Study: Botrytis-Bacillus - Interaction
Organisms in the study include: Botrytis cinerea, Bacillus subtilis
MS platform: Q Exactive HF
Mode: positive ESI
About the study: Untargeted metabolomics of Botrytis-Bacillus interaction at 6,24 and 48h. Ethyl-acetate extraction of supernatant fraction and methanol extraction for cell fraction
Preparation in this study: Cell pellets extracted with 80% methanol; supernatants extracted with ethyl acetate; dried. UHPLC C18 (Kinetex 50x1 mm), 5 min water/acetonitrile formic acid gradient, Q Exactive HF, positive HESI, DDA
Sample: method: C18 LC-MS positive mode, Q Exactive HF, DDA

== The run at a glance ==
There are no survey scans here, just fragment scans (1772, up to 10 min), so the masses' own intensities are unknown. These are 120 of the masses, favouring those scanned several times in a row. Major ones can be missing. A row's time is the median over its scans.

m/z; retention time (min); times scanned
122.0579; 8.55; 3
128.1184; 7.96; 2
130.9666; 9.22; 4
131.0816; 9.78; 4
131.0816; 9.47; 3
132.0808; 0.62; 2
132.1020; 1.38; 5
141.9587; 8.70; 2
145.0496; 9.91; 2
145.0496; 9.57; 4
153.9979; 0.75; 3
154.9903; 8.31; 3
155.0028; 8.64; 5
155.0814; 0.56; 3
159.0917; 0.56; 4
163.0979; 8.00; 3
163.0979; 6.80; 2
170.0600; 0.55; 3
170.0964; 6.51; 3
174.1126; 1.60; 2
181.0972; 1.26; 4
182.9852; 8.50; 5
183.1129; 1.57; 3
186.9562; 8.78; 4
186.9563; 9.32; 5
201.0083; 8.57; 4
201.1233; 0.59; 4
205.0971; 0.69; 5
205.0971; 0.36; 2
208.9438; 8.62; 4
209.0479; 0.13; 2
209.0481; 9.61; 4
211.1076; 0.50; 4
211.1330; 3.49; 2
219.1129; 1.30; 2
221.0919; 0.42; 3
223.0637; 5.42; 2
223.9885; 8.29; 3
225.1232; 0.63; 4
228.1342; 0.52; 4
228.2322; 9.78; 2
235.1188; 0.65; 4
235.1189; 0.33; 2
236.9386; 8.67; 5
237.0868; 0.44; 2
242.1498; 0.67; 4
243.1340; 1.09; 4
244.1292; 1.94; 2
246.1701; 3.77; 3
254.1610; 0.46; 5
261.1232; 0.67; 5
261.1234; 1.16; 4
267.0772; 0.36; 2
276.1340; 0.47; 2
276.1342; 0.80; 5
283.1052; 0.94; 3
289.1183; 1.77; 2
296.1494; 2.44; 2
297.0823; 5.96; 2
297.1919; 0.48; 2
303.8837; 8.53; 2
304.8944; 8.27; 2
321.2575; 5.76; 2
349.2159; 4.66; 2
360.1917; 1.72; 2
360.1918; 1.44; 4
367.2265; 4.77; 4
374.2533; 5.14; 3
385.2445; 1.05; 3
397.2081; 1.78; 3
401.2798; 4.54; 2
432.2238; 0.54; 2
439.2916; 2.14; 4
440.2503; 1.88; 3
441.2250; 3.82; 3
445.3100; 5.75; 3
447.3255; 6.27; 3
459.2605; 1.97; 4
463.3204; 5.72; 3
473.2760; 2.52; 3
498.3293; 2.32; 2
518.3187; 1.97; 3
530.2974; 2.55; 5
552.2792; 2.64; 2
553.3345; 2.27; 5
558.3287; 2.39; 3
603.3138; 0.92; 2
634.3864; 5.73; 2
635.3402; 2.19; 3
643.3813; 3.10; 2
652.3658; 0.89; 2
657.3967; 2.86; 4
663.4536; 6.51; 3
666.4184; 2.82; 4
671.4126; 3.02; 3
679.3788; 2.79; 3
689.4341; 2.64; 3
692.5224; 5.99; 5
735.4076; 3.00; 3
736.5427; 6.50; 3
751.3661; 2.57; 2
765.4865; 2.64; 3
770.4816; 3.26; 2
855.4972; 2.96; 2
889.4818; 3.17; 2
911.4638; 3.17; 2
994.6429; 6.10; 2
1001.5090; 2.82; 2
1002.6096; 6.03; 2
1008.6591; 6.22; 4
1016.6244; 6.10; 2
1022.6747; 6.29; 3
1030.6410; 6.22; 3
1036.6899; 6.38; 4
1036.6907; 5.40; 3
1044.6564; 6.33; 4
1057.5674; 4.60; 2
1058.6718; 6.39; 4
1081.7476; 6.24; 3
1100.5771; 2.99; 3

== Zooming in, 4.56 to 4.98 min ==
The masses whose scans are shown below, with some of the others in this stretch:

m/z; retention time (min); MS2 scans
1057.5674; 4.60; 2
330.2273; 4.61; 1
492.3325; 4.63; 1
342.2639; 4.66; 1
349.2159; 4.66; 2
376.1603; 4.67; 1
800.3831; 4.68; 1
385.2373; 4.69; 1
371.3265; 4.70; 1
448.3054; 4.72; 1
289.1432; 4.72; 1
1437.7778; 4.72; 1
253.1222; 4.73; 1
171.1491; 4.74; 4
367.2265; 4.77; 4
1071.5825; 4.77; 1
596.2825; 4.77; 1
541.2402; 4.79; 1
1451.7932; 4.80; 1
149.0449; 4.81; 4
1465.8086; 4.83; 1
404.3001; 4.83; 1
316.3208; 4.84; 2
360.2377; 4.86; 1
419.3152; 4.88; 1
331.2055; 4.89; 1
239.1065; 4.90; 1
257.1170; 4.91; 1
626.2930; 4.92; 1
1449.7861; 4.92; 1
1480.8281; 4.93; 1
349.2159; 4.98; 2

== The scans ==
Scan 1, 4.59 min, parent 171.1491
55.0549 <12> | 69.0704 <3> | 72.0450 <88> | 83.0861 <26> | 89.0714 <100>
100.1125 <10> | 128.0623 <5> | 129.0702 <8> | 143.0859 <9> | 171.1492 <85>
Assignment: Likely formula C9H18N2O ([M+H]+, ion C9H19N2O+). Confidence 0.91.
Chance of each structure for C9H18N2O [M+H]+:
3-Cyclohexyl-1,1-dimethylurea, CN(C)C(=O)NC1CCCCC1, p=0.49
not listed, p=0.51
Peaks:
171.1492 = C9H19N2O+ (precursor)
100.1125 = C6H14N+ (loss of C3H5NO)
89.0714 = C3H9N2O+ (loss of C6H10)
83.0861 = C6H11+ (loss of C3H8N2O)
72.0450 = C3H6NO+ (loss of C6H13N)
55.0549 = C4H7+ (loss of C5H12N2O)

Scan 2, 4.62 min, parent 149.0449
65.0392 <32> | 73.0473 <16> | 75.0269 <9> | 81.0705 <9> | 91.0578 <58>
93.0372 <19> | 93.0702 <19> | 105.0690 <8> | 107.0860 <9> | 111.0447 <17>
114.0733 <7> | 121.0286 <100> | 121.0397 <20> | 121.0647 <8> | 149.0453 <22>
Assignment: By mass alone: 111.0447 C6H7O2+. No formula scored well. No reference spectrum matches.

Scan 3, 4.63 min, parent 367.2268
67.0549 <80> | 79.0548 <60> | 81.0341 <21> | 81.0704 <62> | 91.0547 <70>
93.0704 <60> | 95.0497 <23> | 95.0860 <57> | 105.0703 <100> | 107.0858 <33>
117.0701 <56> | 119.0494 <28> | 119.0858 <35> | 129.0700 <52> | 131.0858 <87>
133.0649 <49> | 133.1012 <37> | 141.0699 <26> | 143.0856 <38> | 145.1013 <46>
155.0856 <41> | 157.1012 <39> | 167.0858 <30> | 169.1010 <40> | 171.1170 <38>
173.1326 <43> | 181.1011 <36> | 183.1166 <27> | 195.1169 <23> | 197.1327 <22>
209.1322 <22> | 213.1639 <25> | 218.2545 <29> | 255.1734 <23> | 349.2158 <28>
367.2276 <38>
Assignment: The ion is C24H31O3+. Confidence 1.00.
Peaks:
367.2276 = C24H31O3+ (precursor)
349.2158 = C24H29O2+ (loss of H2O)
213.1639 = C16H21+ (loss of C8H10O3)
209.1322 = C16H17+ (loss of C8H14O3)
197.1327 = C15H17+ (loss of C9H14O3)
195.1169 = C15H15+ (loss of C9H16O3)
183.1166 = C14H15+ (loss of C10H16O3)
181.1011 = C14H13+ (loss of C10H18O3)
173.1326 = C13H17+ (loss of C11H14O3)
171.1170 = C13H15+ (loss of C11H16O3)
169.1010 = C13H13+ (loss of C11H18O3)
167.0858 = C13H11+
157.1012 = C12H13+
155.0856 = C12H11+
145.1013 = C11H13+
143.0856 = C11H11+
141.0699 = C11H9+
133.1012 = C10H13+
133.0649 = C9H9O+
131.0858 = C10H11+
129.0700 = C10H9+
119.0858 = C9H11+
119.0494 = C8H7O+
117.0701 = C9H9+
107.0858 = C8H11+
105.0703 = C8H9+
95.0860 = C7H11+
95.0497 = C6H7O+
93.0704 = C7H9+
91.0547 = C7H7+
81.0704 = C6H9+
81.0341 = C5H5O+
79.0548 = C6H7+
67.0549 = C5H7+

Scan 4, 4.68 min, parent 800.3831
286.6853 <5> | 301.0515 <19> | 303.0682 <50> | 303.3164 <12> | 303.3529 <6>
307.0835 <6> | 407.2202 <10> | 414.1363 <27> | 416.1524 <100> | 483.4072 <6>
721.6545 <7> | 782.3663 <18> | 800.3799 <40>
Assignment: Likely formula C40H59NO14 ([M+Na]+, ion C40H59NNaO14+). Confidence 0.72.
Peaks:
800.3799 = C40H59NNaO14+ (precursor)
416.1524 = C16H27NNaO10+
414.1363 = C16H25NNaO10+
407.2202 = C24H32NaO4+

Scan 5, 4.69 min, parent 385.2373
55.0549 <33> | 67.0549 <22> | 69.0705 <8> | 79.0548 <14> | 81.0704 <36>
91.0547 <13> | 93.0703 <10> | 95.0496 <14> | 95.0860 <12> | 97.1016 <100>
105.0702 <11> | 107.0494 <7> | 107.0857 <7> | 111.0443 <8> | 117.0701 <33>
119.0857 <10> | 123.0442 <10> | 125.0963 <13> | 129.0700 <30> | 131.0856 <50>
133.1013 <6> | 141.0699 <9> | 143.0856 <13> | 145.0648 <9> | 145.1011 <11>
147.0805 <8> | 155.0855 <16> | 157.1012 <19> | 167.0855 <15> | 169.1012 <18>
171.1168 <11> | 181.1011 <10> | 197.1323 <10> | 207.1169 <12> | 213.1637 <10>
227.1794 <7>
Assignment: The ion is C24H33O4+. Confidence 1.00.
Peaks:
227.1794 = C17H23+ (loss of C7H10O4)
213.1637 = C16H21+ (loss of C8H12O4)
207.1169 = C16H15+ (loss of C8H18O4)
197.1323 = C15H17+ (loss of C9H16O4)
181.1011 = C14H13+
171.1168 = C13H15+
169.1012 = C13H13+
167.0855 = C13H11+
157.1012 = C12H13+
155.0855 = C12H11+
147.0805 = C10H11O+
145.1011 = C11H13+
145.0648 = C10H9O+
143.0856 = C11H11+
141.0699 = C11H9+
133.1013 = C10H13+
131.0856 = C10H11+
129.0700 = C10H9+
125.0963 = C8H13O+
123.0442 = C7H7O2+
119.0857 = C9H11+
117.0701 = C9H9+
111.0443 = C6H7O2+
107.0857 = C8H11+
107.0494 = C7H7O+
105.0702 = C8H9+
97.1016 = C7H13+
95.0860 = C7H11+
95.0496 = C6H7O+
93.0703 = C7H9+
91.0547 = C7H7+
81.0704 = C6H9+
79.0548 = C6H7+
69.0705 = C5H9+
67.0549 = C5H7+
55.0549 = C4H7+

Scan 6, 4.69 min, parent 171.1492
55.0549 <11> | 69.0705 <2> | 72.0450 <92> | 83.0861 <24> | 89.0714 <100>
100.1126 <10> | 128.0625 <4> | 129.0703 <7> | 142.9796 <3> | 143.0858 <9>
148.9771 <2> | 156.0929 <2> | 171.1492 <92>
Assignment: Likely formula C9H18N2O ([M+H]+, ion C9H19N2O+). Confidence 0.91.
Chance of each structure for C9H18N2O [M+H]+:
3-Cyclohexyl-1,1-dimethylurea, CN(C)C(=O)NC1CCCCC1, p=0.49
not listed, p=0.51
Peaks:
171.1492 = C9H19N2O+ (precursor)
100.1126 = C6H14N+ (loss of C3H5NO)
89.0714 = C3H9N2O+ (loss of C6H10)
83.0861 = C6H11+ (loss of C3H8N2O)
72.0450 = C3H6NO+ (loss of C6H13N)
55.0549 = C4H7+ (loss of C5H12N2O)

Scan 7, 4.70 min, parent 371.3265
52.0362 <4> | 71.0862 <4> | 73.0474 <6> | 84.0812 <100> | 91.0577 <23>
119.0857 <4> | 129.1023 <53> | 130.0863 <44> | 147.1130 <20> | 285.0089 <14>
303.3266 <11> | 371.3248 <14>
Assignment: The ion is C21H43N2O3+. Confidence 1.00. Class: Carboxylic acids and derivatives.
Peaks:
371.3248 = C21H43N2O3+ (precursor)
147.1130 = C6H15N2O2+
130.0863 = C6H12NO2+
129.1023 = C6H13N2O+
119.0857 = C9H11+
84.0812 = C5H10N+
71.0862 = C5H11+

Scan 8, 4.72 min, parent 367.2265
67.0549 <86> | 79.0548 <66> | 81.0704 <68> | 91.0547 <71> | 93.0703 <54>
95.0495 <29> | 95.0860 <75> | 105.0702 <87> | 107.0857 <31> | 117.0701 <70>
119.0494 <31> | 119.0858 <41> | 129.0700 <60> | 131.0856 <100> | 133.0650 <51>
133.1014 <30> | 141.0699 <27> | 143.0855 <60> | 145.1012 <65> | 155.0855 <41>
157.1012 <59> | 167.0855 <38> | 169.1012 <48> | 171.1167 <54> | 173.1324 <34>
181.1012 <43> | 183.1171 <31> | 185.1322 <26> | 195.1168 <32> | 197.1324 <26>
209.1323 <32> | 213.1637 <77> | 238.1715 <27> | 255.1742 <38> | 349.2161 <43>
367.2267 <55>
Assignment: The ion is C24H31O3+. Confidence 1.00.
Peaks:
367.2267 = C24H31O3+ (precursor)
349.2161 = C24H29O2+ (loss of H2O)
255.1742 = C18H23O+ (loss of C6H8O2)
238.1715 = C18H22+•
213.1637 = C16H21+ (loss of C8H10O3)
209.1323 = C16H17+ (loss of C8H14O3)
197.1324 = C15H17+ (loss of C9H14O3)
195.1168 = C15H15+ (loss of C9H16O3)
185.1322 = C14H17+ (loss of C10H14O3)
183.1171 = C14H15+ (loss of C10H16O3)
181.1012 = C14H13+ (loss of C10H18O3)
173.1324 = C13H17+ (loss of C11H14O3)
171.1167 = C13H15+ (loss of C11H16O3)
169.1012 = C13H13+ (loss of C11H18O3)
167.0855 = C13H11+
157.1012 = C12H13+
155.0855 = C12H11+
145.1012 = C11H13+
143.0855 = C11H11+
141.0699 = C11H9+
133.1014 = C10H13+
133.0650 = C9H9O+
131.0856 = C10H11+
129.0700 = C10H9+
119.0858 = C9H11+
119.0494 = C8H7O+
117.0701 = C9H9+
107.0857 = C8H11+
105.0702 = C8H9+
95.0860 = C7H11+
95.0495 = C6H7O+
93.0703 = C7H9+
91.0547 = C7H7+
81.0704 = C6H9+
79.0548 = C6H7+
67.0549 = C5H7+

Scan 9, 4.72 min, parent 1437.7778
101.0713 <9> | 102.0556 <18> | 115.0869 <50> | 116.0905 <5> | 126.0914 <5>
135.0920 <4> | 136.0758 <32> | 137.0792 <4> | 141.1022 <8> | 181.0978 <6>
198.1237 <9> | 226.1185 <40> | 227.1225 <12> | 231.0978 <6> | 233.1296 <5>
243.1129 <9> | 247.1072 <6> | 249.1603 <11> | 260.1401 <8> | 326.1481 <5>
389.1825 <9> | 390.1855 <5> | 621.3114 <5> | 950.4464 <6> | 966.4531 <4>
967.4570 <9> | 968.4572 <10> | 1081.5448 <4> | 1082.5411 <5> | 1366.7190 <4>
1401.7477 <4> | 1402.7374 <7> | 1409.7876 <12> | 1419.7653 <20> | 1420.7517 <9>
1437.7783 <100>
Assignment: Neutral losses: NH3 to 1420.7517, CO to 1409.7876. By mass alone: 141.1022 C7H13N2O+, 136.0758 C8H10NO+, 135.0920 C8H11N2+, 126.0914 C7H12NO+, 115.0869 C5H11N2O+, 102.0556 C4H8NO2+, 101.0713 C4H9N2O+. Possible markers: 136.0758 (tyrosine immonium). No formula scored well. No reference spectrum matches.

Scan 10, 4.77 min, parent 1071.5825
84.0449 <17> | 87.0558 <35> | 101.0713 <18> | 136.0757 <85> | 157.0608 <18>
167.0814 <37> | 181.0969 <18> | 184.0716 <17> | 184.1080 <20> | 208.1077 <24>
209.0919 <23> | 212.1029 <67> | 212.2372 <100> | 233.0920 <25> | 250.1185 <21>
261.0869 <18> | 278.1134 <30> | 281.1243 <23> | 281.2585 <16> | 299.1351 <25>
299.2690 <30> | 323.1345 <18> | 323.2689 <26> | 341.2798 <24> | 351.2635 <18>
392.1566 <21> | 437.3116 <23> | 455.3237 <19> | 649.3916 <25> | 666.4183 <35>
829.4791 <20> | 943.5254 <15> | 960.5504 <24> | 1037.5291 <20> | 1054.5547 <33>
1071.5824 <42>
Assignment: Likely formula C50H78N12O14 ([M+H]+, ion C50H79N12O14+). Confidence 0.97.
Chance of each structure for C50H78N12O14 [M+H]+:
Iturin A6, CC(C)CCCCCCCCCCC1CC(O)=NC(CC(N)=O)C(O)=NC(Cc2ccc(O)cc2)C(O)=NC(CC(N)=O)C(O)=NC(CCC(N)=O)C(=O)N2CCCC2C(O)=NC(CC(N)=O)C(O)=NC(CO)C(O)=N1, p=0.12
CCC(C)CCCCCCCCCC1CC(=O)NC(CC(N)=O)C(=O)NC(Cc2ccc(O)cc2)C(=O)NC(CC(N)=O)C(=O)NC(CCC(N)=O)C(=O)N2CCCC2C(=O)NC(CO)C(=O)NC(CC(N)=O)C(=O)N1, p=0.03
not listed, p=0.85
Peaks:
1071.5824 = C50H79N12O14+ (precursor)
1054.5547 = C50H76N11O14+ (loss of NH3)
960.5504 = C45H74N11O12+ (loss of C5H5NO2)
341.2798 = C19H37N2O3+
323.2689 = C19H35N2O2+
299.2690 = C17H35N2O2+
281.2585 = C17H33N2O+
278.1134 = C13H16N3O4+
261.0869 = C13H13N2O4+
250.1185 = C12H16N3O3+
233.0920 = C12H13N2O3+
212.2372 = C14H30N+
212.1029 = C9H14N3O3+
209.0919 = C10H13N2O3+
208.1077 = C10H14N3O2+
184.1080 = C8H14N3O2+
184.0716 = C7H10N3O3+
181.0969 = C9H13N2O2+
167.0814 = C8H11N2O2+
157.0608 = C6H9N2O3+
136.0757 = C8H10NO+
101.0713 = C4H9N2O+
87.0558 = C3H7N2O+
84.0449 = C4H6NO+

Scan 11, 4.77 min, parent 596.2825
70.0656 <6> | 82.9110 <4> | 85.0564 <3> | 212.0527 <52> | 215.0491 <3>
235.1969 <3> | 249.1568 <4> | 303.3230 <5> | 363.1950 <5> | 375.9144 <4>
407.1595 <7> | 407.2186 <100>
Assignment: By mass alone: 70.0656 C4H8N+. Formula candidates: C31H43NNaO9+, score 0.42. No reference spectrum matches.

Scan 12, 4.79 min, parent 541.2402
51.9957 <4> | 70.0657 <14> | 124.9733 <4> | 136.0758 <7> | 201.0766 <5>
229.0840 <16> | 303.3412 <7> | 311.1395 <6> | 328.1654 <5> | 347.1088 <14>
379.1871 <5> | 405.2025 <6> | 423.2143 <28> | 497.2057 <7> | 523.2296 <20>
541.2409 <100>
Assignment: Neutral losses: H2O to 523.2296, C6H10O5 to 379.1871. By mass alone: 136.0758 C8H10NO+, 70.0657 C4H8N+. Possible markers: 136.0758 (tyrosine immonium), 70.0657 (proline immonium). No formula scored well. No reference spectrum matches.

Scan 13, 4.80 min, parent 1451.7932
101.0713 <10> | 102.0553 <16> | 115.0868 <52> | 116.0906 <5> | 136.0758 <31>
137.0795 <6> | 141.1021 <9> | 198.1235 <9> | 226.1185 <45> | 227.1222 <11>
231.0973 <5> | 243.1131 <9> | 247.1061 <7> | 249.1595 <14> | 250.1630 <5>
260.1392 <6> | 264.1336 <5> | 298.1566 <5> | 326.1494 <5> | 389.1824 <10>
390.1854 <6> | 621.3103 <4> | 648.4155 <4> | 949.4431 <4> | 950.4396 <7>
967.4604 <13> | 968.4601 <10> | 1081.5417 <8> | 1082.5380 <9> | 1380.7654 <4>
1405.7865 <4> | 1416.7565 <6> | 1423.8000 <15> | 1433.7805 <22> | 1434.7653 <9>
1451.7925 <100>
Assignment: Likely formula C71H108N12O20 ([M+H]+, ion C71H109N12O20+). What was isolated is the M+2 isotope of that ion. Confidence 0.72.

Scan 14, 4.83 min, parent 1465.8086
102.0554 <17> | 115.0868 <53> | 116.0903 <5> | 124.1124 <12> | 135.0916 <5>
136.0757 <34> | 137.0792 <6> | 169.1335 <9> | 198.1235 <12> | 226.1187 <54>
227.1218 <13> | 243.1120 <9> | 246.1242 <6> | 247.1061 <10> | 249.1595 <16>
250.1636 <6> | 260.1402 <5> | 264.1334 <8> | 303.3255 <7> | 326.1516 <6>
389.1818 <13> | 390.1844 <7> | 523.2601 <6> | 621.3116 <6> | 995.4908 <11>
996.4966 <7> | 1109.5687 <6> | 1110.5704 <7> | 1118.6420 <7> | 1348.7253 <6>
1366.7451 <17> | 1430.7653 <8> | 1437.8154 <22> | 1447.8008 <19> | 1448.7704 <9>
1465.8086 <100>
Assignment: [M+H]+ of C72H110N12O20; probably Plipistatin, CCCCCCCCCCCCCC(O)CC(=O)NC(CCC(=O)O)C(=O)NC(CCCN)C(=O)NC1Cc2ccc(cc2)OC(=O)C(C(C)CC)NC(=O)C(Cc2ccc(O)cc2)NC(=O)C(CCC(N)=O)NC(=O)C2CCCN2C(=O)C(C)NC(=O)C(CCC(=O)O)NC(=O)C(C(C)O)NC1=O or a near isomer. Confidence 0.72. Class: Peptidomimetics. What was isolated is the M+2 isotope of that ion.

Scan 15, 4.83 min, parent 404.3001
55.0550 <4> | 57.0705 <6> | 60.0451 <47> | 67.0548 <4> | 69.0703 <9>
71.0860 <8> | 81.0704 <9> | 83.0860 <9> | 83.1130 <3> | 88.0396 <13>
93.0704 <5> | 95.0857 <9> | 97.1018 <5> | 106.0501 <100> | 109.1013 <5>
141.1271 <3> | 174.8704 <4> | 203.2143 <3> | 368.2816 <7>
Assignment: Tentatively 2-(9,10-dihydroxyoctadecanoylamino)-3-hydroxypropanoic acid, CCCCCCCCC(O)C(O)CCCCCCCC(=O)NC(CO)C(=O)O or a related isomer (C21H41NO6, [M+H]+). Confidence 0.54. Class: Carboxylic acids and derivatives.
Peaks:
109.1013 = C8H13+
106.0501 = C3H8NO3+
97.1018 = C7H13+
95.0857 = C7H11+
93.0704 = C7H9+
88.0396 = C3H6NO2+
83.0860 = C6H11+
81.0704 = C6H9+
71.0860 = C5H11+
69.0703 = C5H9+
67.0548 = C5H7+
60.0451 = C2H6NO+
57.0705 = C4H9+

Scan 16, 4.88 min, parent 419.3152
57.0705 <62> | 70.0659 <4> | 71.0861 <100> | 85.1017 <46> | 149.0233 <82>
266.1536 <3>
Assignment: Likely formula C26H42O4 ([M+H]+, ion C26H43O4+). Confidence 0.98. Class: Benzene and substituted derivatives.
Peaks:
149.0233 = C8H5O3+
85.1017 = C6H13+
71.0861 = C5H11+
57.0705 = C4H9+

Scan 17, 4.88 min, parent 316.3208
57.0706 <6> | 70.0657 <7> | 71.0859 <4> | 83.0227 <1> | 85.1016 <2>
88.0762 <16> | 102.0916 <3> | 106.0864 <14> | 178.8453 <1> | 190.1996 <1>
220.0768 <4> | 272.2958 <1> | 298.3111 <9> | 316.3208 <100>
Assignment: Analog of Lauryldiethanolamine (CCCCCCCCCCCCN(CCO)CCO); mass difference +42.0470, +C3H6. 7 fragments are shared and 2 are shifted. So [M+H]+ of C19H41NO2. Probably C3H6 more (longer chain); the site is not known. The link is tentative.
Peaks:
316.3208 = C19H42NO2+ (precursor)
298.3111 = C19H40NO+ (loss of H2O)
272.2958 = C17H38NO+ (loss of C2H4O)
106.0864 = C4H12NO2+
102.0916 = C5H12NO+
88.0762 = C4H10NO+
85.1016 = C6H13+
71.0859 = C5H11+
70.0657 = C4H8N+
57.0706 = C4H9+

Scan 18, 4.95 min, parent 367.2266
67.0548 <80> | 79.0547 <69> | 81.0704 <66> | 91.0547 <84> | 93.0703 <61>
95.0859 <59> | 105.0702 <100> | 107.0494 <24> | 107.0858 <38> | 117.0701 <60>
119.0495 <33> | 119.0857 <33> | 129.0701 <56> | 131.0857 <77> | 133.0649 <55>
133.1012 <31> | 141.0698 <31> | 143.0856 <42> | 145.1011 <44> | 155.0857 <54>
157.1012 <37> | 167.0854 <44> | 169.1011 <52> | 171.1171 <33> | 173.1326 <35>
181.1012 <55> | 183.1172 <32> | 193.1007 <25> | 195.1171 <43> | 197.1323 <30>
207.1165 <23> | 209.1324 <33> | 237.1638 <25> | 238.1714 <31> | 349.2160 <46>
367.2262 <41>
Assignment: The ion is C24H31O3+. Confidence 1.00.
Peaks:
367.2262 = C24H31O3+ (precursor)
349.2160 = C24H29O2+ (loss of H2O)
238.1714 = C18H22+•
237.1638 = C18H21+ (loss of C6H10O3)
209.1324 = C16H17+ (loss of C8H14O3)
207.1165 = C16H15+ (loss of C8H16O3)
197.1323 = C15H17+ (loss of C9H14O3)
195.1171 = C15H15+ (loss of C9H16O3)
193.1007 = C15H13+ (loss of C9H18O3)
183.1172 = C14H15+ (loss of C10H16O3)
181.1012 = C14H13+ (loss of C10H18O3)
173.1326 = C13H17+ (loss of C11H14O3)
171.1171 = C13H15+ (loss of C11H16O3)
169.1011 = C13H13+ (loss of C11H18O3)
167.0854 = C13H11+
157.1012 = C12H13+
155.0857 = C12H11+
145.1011 = C11H13+
143.0856 = C11H11+
141.0698 = C11H9+
133.1012 = C10H13+
133.0649 = C9H9O+
131.0857 = C10H11+
129.0701 = C10H9+
119.0857 = C9H11+
119.0495 = C8H7O+
117.0701 = C9H9+
107.0858 = C8H11+
107.0494 = C7H7O+
105.0702 = C8H9+
95.0859 = C7H11+
93.0703 = C7H9+
91.0547 = C7H7+
81.0704 = C6H9+
79.0547 = C6H7+
67.0548 = C5H7+

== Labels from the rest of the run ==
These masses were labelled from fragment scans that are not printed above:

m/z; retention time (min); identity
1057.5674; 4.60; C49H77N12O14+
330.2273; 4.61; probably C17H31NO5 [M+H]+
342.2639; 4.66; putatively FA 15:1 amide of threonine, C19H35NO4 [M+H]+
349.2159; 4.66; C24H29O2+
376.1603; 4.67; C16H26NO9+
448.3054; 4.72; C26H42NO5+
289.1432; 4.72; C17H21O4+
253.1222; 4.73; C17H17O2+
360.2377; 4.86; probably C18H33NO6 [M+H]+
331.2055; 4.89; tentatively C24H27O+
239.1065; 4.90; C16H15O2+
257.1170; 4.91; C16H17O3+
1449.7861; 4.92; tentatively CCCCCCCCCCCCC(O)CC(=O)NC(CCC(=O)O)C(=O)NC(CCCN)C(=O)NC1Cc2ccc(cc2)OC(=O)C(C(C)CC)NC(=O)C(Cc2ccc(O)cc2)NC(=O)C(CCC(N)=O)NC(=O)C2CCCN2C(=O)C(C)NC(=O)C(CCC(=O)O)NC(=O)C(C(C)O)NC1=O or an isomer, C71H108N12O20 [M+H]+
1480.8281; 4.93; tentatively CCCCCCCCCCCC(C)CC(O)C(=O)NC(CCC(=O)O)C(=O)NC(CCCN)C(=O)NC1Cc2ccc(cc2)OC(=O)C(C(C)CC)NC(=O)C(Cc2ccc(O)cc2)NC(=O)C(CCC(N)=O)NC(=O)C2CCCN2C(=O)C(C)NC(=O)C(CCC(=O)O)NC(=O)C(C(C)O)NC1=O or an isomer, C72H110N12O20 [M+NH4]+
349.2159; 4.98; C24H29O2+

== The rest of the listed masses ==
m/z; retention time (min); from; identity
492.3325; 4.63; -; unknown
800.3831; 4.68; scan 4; probably C40H59NO14 [M+Na]+
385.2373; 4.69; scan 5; C24H33O4+
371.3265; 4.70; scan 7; C21H43N2O3+
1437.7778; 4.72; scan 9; unknown
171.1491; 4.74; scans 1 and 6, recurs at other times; probably C9H18N2O [M+H]+ (perhaps background, or a peak's tail)
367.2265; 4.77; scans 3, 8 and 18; C24H31O3+
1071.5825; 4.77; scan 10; probably C50H78N12O14 [M+H]+
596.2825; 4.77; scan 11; unknown
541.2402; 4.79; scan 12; unknown
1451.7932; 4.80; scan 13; perhaps an isotope peak of C71H109N12O20+
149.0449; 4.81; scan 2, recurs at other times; unknown (perhaps background, or a peak's tail)
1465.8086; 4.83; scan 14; perhaps an isotope peak of C72H111N12O20+
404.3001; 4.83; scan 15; tentatively 2-(9,10-dihydroxyoctadecanoylamino)-3-hydroxypropanoic acid or an isomer, C21H41NO6 [M+H]+
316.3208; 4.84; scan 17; probably C19H41NO2 [M+H]+
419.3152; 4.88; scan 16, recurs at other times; probably C26H42O4 [M+H]+ (perhaps background, or a peak's tail)
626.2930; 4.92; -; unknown